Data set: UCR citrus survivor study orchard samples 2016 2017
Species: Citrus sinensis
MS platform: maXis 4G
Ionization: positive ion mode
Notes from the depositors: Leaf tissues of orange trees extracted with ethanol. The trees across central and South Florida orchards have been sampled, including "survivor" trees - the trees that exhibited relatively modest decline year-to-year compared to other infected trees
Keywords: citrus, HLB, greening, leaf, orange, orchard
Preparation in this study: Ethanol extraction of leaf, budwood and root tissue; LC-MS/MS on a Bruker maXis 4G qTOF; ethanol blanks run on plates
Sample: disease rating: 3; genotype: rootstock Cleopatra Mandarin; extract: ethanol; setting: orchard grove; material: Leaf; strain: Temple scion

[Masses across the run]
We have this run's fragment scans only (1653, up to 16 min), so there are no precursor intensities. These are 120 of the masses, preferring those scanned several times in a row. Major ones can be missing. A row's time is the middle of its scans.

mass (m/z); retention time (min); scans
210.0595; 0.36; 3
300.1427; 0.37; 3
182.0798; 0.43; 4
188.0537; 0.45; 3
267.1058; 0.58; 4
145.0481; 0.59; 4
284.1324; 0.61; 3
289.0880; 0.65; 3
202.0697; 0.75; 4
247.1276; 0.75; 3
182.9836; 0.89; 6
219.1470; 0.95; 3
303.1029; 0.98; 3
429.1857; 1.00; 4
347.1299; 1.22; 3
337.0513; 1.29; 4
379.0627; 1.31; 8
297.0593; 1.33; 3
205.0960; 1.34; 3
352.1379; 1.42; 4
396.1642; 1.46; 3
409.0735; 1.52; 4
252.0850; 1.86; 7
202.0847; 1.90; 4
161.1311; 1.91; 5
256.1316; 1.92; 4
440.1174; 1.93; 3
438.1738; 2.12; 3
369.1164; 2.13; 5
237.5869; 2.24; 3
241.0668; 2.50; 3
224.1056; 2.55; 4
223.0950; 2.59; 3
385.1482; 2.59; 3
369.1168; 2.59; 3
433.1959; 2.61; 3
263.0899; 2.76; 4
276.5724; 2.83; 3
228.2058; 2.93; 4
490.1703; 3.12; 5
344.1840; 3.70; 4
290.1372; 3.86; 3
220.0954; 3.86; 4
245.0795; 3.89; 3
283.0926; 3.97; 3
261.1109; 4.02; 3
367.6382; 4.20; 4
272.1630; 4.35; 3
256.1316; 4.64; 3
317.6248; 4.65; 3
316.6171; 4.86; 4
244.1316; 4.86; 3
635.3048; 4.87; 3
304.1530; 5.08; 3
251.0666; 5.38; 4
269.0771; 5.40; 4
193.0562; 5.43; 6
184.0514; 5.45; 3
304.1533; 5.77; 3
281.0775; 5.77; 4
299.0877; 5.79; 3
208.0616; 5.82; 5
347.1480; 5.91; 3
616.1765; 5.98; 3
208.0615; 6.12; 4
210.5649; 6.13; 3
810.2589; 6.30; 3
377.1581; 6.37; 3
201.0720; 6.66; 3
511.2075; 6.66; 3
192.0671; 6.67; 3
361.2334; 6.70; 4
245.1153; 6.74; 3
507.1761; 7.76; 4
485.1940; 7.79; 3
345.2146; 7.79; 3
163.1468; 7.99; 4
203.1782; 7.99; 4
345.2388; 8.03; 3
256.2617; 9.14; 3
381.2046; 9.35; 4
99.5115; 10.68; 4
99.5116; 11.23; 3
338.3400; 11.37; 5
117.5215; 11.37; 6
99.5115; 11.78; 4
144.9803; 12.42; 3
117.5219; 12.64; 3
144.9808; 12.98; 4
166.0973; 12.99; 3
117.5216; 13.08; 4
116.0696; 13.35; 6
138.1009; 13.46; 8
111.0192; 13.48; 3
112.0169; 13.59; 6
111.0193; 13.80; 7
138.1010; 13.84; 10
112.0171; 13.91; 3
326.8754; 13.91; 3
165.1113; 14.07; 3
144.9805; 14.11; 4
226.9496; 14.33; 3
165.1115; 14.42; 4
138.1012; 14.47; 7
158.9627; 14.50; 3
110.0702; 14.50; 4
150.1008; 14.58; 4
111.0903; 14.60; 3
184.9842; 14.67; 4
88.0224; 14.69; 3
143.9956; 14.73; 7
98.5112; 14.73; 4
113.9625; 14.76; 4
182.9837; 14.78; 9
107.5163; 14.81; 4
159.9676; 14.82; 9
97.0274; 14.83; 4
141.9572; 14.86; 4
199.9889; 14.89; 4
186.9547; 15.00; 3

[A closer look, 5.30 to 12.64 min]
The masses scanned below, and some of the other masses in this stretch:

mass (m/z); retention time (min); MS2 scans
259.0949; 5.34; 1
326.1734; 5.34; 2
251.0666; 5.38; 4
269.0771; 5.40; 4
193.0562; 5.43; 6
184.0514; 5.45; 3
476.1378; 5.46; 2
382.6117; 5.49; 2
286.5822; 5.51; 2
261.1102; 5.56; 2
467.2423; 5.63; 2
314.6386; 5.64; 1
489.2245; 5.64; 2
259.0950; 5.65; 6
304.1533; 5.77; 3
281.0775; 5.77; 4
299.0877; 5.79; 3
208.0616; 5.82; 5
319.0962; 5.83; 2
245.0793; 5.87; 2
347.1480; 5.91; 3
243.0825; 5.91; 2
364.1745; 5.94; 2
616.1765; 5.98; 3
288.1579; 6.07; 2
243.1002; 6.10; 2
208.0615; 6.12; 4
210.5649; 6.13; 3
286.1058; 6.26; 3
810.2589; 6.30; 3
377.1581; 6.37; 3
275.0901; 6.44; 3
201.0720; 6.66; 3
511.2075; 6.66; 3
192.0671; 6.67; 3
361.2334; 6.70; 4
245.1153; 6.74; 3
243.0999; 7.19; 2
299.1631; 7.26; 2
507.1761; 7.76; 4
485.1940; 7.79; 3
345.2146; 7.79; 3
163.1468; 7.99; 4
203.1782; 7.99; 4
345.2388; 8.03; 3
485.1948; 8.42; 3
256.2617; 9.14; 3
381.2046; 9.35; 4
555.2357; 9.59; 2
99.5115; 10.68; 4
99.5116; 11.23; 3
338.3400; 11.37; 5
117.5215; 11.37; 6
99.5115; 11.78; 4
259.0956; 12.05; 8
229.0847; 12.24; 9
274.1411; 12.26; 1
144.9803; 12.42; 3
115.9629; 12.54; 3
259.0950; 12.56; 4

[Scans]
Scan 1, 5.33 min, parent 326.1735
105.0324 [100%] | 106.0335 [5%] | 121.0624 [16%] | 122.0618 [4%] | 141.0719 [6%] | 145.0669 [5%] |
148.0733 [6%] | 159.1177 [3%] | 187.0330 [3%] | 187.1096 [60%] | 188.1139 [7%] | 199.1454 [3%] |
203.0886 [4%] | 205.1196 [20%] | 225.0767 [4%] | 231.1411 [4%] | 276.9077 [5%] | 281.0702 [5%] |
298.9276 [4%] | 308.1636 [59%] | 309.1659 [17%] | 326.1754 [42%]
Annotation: Ion formula probably C20H24NO3+. This scan alone may not settle the call.
Peaks:
  326.1754 precursor
  187.1096 C13H15O+
  105.0324 C7H5O+

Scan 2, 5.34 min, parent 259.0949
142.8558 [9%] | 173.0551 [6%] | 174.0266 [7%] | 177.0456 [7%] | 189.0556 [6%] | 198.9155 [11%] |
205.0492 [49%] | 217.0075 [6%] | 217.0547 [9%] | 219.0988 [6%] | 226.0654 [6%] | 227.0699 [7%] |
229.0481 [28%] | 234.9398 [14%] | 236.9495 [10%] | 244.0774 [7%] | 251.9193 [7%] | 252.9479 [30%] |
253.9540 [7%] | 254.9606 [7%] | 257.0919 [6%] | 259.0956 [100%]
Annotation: Ion formula probably C15H15O4+.

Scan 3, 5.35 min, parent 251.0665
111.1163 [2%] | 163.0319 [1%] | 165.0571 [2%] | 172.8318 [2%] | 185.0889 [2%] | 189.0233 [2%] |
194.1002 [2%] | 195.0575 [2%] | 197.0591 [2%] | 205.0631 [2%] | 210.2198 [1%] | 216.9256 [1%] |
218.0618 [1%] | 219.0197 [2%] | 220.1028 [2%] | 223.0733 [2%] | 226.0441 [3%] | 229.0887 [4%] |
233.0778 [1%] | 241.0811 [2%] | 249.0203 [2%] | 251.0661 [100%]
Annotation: Ion formula probably C14H12NaO3+. This scan alone may not settle the call.

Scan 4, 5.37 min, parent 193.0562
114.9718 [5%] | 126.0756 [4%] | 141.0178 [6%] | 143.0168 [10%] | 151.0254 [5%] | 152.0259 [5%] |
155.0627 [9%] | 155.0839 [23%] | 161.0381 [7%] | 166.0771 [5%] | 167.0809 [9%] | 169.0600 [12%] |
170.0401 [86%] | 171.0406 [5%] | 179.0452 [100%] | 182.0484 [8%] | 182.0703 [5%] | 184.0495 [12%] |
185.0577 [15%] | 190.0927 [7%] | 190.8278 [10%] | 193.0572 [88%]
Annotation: Probably not a sample metabolite as such: calcium adduct ion, CaC6H17O2S+.

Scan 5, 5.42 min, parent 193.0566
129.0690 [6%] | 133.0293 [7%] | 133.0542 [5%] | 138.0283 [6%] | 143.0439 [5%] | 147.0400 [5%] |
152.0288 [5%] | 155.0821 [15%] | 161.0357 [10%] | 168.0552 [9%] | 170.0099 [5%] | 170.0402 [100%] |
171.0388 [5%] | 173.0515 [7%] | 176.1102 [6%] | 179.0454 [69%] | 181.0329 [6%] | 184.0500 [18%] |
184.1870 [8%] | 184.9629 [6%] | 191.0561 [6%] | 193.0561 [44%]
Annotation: Probably not a sample metabolite as such: calcium adduct ion, CaC6H17O2S+.

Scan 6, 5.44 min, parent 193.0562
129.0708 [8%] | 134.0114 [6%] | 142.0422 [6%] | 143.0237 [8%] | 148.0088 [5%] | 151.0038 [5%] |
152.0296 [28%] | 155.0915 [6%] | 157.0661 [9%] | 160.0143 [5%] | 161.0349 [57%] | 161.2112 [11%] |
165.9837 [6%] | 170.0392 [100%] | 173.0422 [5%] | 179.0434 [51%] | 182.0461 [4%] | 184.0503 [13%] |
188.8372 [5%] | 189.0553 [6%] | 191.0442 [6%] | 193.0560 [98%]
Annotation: Probably not a sample metabolite as such: calcium adduct ion, CaC6H17O2S+.

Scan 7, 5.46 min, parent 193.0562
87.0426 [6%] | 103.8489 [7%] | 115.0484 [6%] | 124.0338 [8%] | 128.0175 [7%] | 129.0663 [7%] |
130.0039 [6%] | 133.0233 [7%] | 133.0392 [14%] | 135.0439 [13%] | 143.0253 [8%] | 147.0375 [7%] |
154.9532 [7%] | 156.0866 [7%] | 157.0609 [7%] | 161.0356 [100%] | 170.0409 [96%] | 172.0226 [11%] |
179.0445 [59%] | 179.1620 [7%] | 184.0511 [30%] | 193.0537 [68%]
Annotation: Probably not a sample metabolite as such: calcium adduct ion, CaC6H17O2S+.

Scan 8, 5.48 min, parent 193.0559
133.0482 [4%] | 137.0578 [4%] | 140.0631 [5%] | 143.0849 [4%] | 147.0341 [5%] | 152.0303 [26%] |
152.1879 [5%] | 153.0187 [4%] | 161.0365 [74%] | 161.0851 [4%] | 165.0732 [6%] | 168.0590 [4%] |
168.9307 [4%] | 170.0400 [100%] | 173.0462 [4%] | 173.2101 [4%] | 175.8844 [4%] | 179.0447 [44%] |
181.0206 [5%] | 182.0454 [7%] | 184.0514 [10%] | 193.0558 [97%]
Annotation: Probably not a sample metabolite as such: calcium adduct ion, CaC6H17O2S+.

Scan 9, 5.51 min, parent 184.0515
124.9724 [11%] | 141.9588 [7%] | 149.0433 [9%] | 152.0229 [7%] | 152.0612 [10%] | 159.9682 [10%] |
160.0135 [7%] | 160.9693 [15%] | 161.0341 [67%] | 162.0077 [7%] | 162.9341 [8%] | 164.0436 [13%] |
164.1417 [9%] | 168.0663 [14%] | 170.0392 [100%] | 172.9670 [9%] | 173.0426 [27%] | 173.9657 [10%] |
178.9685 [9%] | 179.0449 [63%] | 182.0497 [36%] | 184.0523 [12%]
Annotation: Unknown.

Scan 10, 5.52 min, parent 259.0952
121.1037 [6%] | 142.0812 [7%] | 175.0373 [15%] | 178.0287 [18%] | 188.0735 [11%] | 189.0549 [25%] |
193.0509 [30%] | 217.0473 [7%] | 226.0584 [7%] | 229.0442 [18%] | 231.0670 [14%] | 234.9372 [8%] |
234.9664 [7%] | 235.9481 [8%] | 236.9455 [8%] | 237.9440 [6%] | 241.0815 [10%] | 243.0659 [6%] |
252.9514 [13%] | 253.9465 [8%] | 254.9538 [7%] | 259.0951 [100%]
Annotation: Ion formula C15H15O4+; adduct and structure open. This scan alone may not settle the call.

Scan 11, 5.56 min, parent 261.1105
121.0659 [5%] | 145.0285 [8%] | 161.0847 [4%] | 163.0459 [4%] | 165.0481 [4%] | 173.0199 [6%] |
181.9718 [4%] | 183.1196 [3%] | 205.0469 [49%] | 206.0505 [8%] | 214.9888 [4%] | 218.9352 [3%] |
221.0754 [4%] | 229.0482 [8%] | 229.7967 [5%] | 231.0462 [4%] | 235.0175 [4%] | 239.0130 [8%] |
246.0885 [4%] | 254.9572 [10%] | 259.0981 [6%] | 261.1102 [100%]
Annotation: Ion formula C15H17O4+; adduct and structure open.

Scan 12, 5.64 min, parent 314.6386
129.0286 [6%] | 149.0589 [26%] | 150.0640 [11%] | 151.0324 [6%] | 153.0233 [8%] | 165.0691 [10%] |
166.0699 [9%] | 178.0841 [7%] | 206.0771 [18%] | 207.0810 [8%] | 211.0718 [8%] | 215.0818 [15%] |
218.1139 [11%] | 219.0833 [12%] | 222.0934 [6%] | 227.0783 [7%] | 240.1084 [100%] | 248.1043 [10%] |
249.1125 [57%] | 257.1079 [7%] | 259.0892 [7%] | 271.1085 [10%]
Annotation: Unknown.

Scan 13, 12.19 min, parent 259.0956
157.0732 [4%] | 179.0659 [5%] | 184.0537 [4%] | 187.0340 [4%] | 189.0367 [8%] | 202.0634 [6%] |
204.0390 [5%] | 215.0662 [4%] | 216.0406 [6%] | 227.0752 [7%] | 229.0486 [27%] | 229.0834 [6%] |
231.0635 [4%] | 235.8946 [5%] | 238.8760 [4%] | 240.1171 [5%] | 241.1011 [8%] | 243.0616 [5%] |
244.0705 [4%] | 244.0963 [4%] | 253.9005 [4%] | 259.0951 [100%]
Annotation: Ion formula probably C15H15O4+.

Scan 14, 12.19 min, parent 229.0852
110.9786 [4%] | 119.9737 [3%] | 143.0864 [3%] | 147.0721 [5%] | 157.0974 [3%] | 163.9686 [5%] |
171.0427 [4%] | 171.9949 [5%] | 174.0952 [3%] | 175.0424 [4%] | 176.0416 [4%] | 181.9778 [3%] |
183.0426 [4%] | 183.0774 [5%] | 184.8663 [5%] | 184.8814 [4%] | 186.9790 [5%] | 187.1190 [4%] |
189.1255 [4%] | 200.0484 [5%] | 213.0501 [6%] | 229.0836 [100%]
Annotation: Ion formula probably C14H13O3+. This scan alone may not settle the call.

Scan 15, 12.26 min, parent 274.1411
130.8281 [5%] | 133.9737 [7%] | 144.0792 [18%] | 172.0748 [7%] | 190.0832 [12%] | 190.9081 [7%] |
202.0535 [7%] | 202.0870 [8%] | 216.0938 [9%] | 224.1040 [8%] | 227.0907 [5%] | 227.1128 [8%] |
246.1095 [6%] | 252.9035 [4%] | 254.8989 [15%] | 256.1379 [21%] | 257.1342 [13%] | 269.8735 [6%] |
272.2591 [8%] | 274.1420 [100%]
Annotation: Losses from the precursor: C2H4 to 246.1095. Small ions: 144.0792 C10H10N+.

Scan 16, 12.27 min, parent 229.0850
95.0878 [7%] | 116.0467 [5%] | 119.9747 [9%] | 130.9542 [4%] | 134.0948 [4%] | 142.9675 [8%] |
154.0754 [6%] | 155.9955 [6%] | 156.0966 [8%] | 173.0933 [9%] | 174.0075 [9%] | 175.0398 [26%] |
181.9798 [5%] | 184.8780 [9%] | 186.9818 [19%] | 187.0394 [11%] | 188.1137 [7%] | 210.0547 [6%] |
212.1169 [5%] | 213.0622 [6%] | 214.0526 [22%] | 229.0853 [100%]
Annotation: Ion formula probably C14H13O3+. This scan alone may not settle the call.

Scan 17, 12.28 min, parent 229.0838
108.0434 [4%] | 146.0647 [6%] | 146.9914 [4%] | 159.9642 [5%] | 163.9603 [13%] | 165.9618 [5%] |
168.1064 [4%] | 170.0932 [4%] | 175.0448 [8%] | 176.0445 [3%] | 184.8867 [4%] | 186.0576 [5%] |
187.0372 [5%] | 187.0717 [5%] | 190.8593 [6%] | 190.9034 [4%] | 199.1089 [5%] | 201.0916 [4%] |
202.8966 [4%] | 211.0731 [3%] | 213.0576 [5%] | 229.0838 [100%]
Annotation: Ion formula probably C14H13O3+. This scan alone may not settle the call.

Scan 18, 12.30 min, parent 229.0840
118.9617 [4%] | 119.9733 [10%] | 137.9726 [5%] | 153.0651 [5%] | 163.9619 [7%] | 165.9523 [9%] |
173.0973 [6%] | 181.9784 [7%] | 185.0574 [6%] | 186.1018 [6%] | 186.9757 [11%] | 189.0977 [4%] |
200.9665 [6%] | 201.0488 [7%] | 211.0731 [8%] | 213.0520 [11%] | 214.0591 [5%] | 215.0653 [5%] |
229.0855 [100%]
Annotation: Ion formula C14H13O3+; adduct and structure open. This scan alone may not settle the call.

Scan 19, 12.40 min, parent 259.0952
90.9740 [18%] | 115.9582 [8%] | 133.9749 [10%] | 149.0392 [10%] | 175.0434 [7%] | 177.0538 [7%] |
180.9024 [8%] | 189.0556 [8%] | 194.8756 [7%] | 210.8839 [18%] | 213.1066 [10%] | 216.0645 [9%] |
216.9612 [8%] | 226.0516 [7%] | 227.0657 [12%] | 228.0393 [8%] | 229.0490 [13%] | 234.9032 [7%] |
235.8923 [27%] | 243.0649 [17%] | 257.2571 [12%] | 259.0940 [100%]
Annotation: Ion formula probably C15H15O4+.

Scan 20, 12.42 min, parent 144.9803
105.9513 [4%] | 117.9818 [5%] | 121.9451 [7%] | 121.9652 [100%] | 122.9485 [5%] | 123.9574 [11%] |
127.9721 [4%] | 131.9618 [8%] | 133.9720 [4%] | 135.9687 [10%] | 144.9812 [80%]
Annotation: Likely inorganic or metal-containing ion.

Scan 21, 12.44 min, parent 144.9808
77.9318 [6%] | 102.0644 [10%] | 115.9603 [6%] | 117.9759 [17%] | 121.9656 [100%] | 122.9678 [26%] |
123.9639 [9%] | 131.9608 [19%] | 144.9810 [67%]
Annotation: Likely inorganic or metal-containing ion.

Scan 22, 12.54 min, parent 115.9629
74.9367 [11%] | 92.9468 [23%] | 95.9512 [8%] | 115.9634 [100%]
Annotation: Likely inorganic or metal-containing ion. This scan alone may not settle the call.

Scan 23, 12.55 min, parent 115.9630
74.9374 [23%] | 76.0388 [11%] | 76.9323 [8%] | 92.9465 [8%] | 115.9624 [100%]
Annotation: Likely inorganic or metal-containing ion.

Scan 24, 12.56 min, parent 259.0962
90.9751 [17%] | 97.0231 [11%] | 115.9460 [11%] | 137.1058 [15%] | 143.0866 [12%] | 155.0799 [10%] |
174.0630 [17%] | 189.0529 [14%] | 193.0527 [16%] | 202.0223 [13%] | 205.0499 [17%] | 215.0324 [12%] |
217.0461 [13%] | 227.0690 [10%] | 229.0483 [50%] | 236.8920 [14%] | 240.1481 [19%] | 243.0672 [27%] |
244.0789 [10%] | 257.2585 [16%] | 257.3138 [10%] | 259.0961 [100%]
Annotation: Losses from the precursor: CH4O to 227.0690.

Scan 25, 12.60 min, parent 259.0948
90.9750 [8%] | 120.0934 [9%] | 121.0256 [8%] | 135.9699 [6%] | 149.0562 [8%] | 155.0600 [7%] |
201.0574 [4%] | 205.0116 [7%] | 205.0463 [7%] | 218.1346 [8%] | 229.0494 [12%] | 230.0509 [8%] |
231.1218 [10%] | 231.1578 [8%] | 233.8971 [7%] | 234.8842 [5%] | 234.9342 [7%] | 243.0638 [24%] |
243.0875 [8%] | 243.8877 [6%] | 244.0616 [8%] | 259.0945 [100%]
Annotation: Ion C15H15O4+, likely [M+H]+ of C15H14O4; structure open.

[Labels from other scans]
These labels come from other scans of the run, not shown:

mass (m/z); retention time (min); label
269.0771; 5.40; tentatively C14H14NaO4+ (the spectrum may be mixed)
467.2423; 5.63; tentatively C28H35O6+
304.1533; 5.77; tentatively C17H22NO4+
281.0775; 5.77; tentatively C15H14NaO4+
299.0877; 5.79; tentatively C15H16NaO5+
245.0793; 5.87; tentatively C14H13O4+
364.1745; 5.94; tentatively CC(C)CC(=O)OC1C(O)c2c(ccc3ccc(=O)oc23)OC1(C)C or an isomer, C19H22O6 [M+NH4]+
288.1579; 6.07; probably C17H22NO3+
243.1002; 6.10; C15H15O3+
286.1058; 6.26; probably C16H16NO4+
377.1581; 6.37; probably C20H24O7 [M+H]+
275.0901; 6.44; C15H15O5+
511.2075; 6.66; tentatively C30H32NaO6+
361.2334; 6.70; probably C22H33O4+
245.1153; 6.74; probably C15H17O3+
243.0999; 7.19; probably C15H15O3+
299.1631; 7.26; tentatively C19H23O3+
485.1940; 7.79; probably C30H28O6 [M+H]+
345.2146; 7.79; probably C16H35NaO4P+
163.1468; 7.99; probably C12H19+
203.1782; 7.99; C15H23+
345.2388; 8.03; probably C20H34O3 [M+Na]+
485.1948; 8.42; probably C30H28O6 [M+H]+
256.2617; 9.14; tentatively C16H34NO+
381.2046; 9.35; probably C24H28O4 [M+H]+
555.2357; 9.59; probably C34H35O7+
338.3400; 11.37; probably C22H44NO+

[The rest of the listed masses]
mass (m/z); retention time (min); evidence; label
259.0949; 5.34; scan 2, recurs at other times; tentatively C15H15O4+ (perhaps background, or a peak's tail)
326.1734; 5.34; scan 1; tentatively C20H24NO3+
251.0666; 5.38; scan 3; tentatively C14H12NaO3+
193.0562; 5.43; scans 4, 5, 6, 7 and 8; probably a calcium adduct ion
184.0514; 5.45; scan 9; unassigned
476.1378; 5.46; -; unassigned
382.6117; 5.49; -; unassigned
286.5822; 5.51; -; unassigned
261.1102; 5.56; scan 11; probably C15H17O4+
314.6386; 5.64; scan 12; unassigned
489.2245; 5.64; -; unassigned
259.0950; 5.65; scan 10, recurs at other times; probably C15H15O4+ (perhaps background, or a peak's tail)
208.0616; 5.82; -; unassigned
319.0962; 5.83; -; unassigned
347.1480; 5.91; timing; probably [M+H]+ of the molecule that gives 364.1745 (C19H22O6)
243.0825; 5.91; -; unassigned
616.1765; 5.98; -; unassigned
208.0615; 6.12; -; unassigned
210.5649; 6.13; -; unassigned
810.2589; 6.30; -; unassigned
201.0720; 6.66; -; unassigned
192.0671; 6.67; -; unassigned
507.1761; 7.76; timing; probably [M+Na]+ of the molecule that gives 485.1940 (C30H28O6)
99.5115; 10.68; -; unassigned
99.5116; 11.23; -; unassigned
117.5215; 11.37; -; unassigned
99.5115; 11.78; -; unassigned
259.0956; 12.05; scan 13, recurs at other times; tentatively C15H15O4+ (perhaps background, or a peak's tail)
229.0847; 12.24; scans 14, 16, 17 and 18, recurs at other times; tentatively C14H13O3+ (perhaps background, or a peak's tail)
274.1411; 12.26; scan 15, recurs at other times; unassigned (perhaps background, or a peak's tail)
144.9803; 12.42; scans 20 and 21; probably an inorganic or metal-containing ion
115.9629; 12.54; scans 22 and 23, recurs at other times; probably an inorganic or metal-containing ion (perhaps background, or a peak's tail)
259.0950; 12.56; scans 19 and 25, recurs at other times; probably C15H14O4 [M+H]+ (perhaps background, or a peak's tail)

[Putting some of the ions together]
- At 5.94 min, 2 masses probably come from one molecule, tentatively CC(C)CC(=O)OC1C(O)c2c(ccc3ccc(=O)oc23)OC1(C)C or an isomer (C19H22O6): 364.1745 [M+NH4]+ and 347.1480 [M+H]+.
- At 7.79 min, 2 masses probably come from one molecule, C30H28O6: 485.1940 [M+H]+ and 507.1761 [M+Na]+.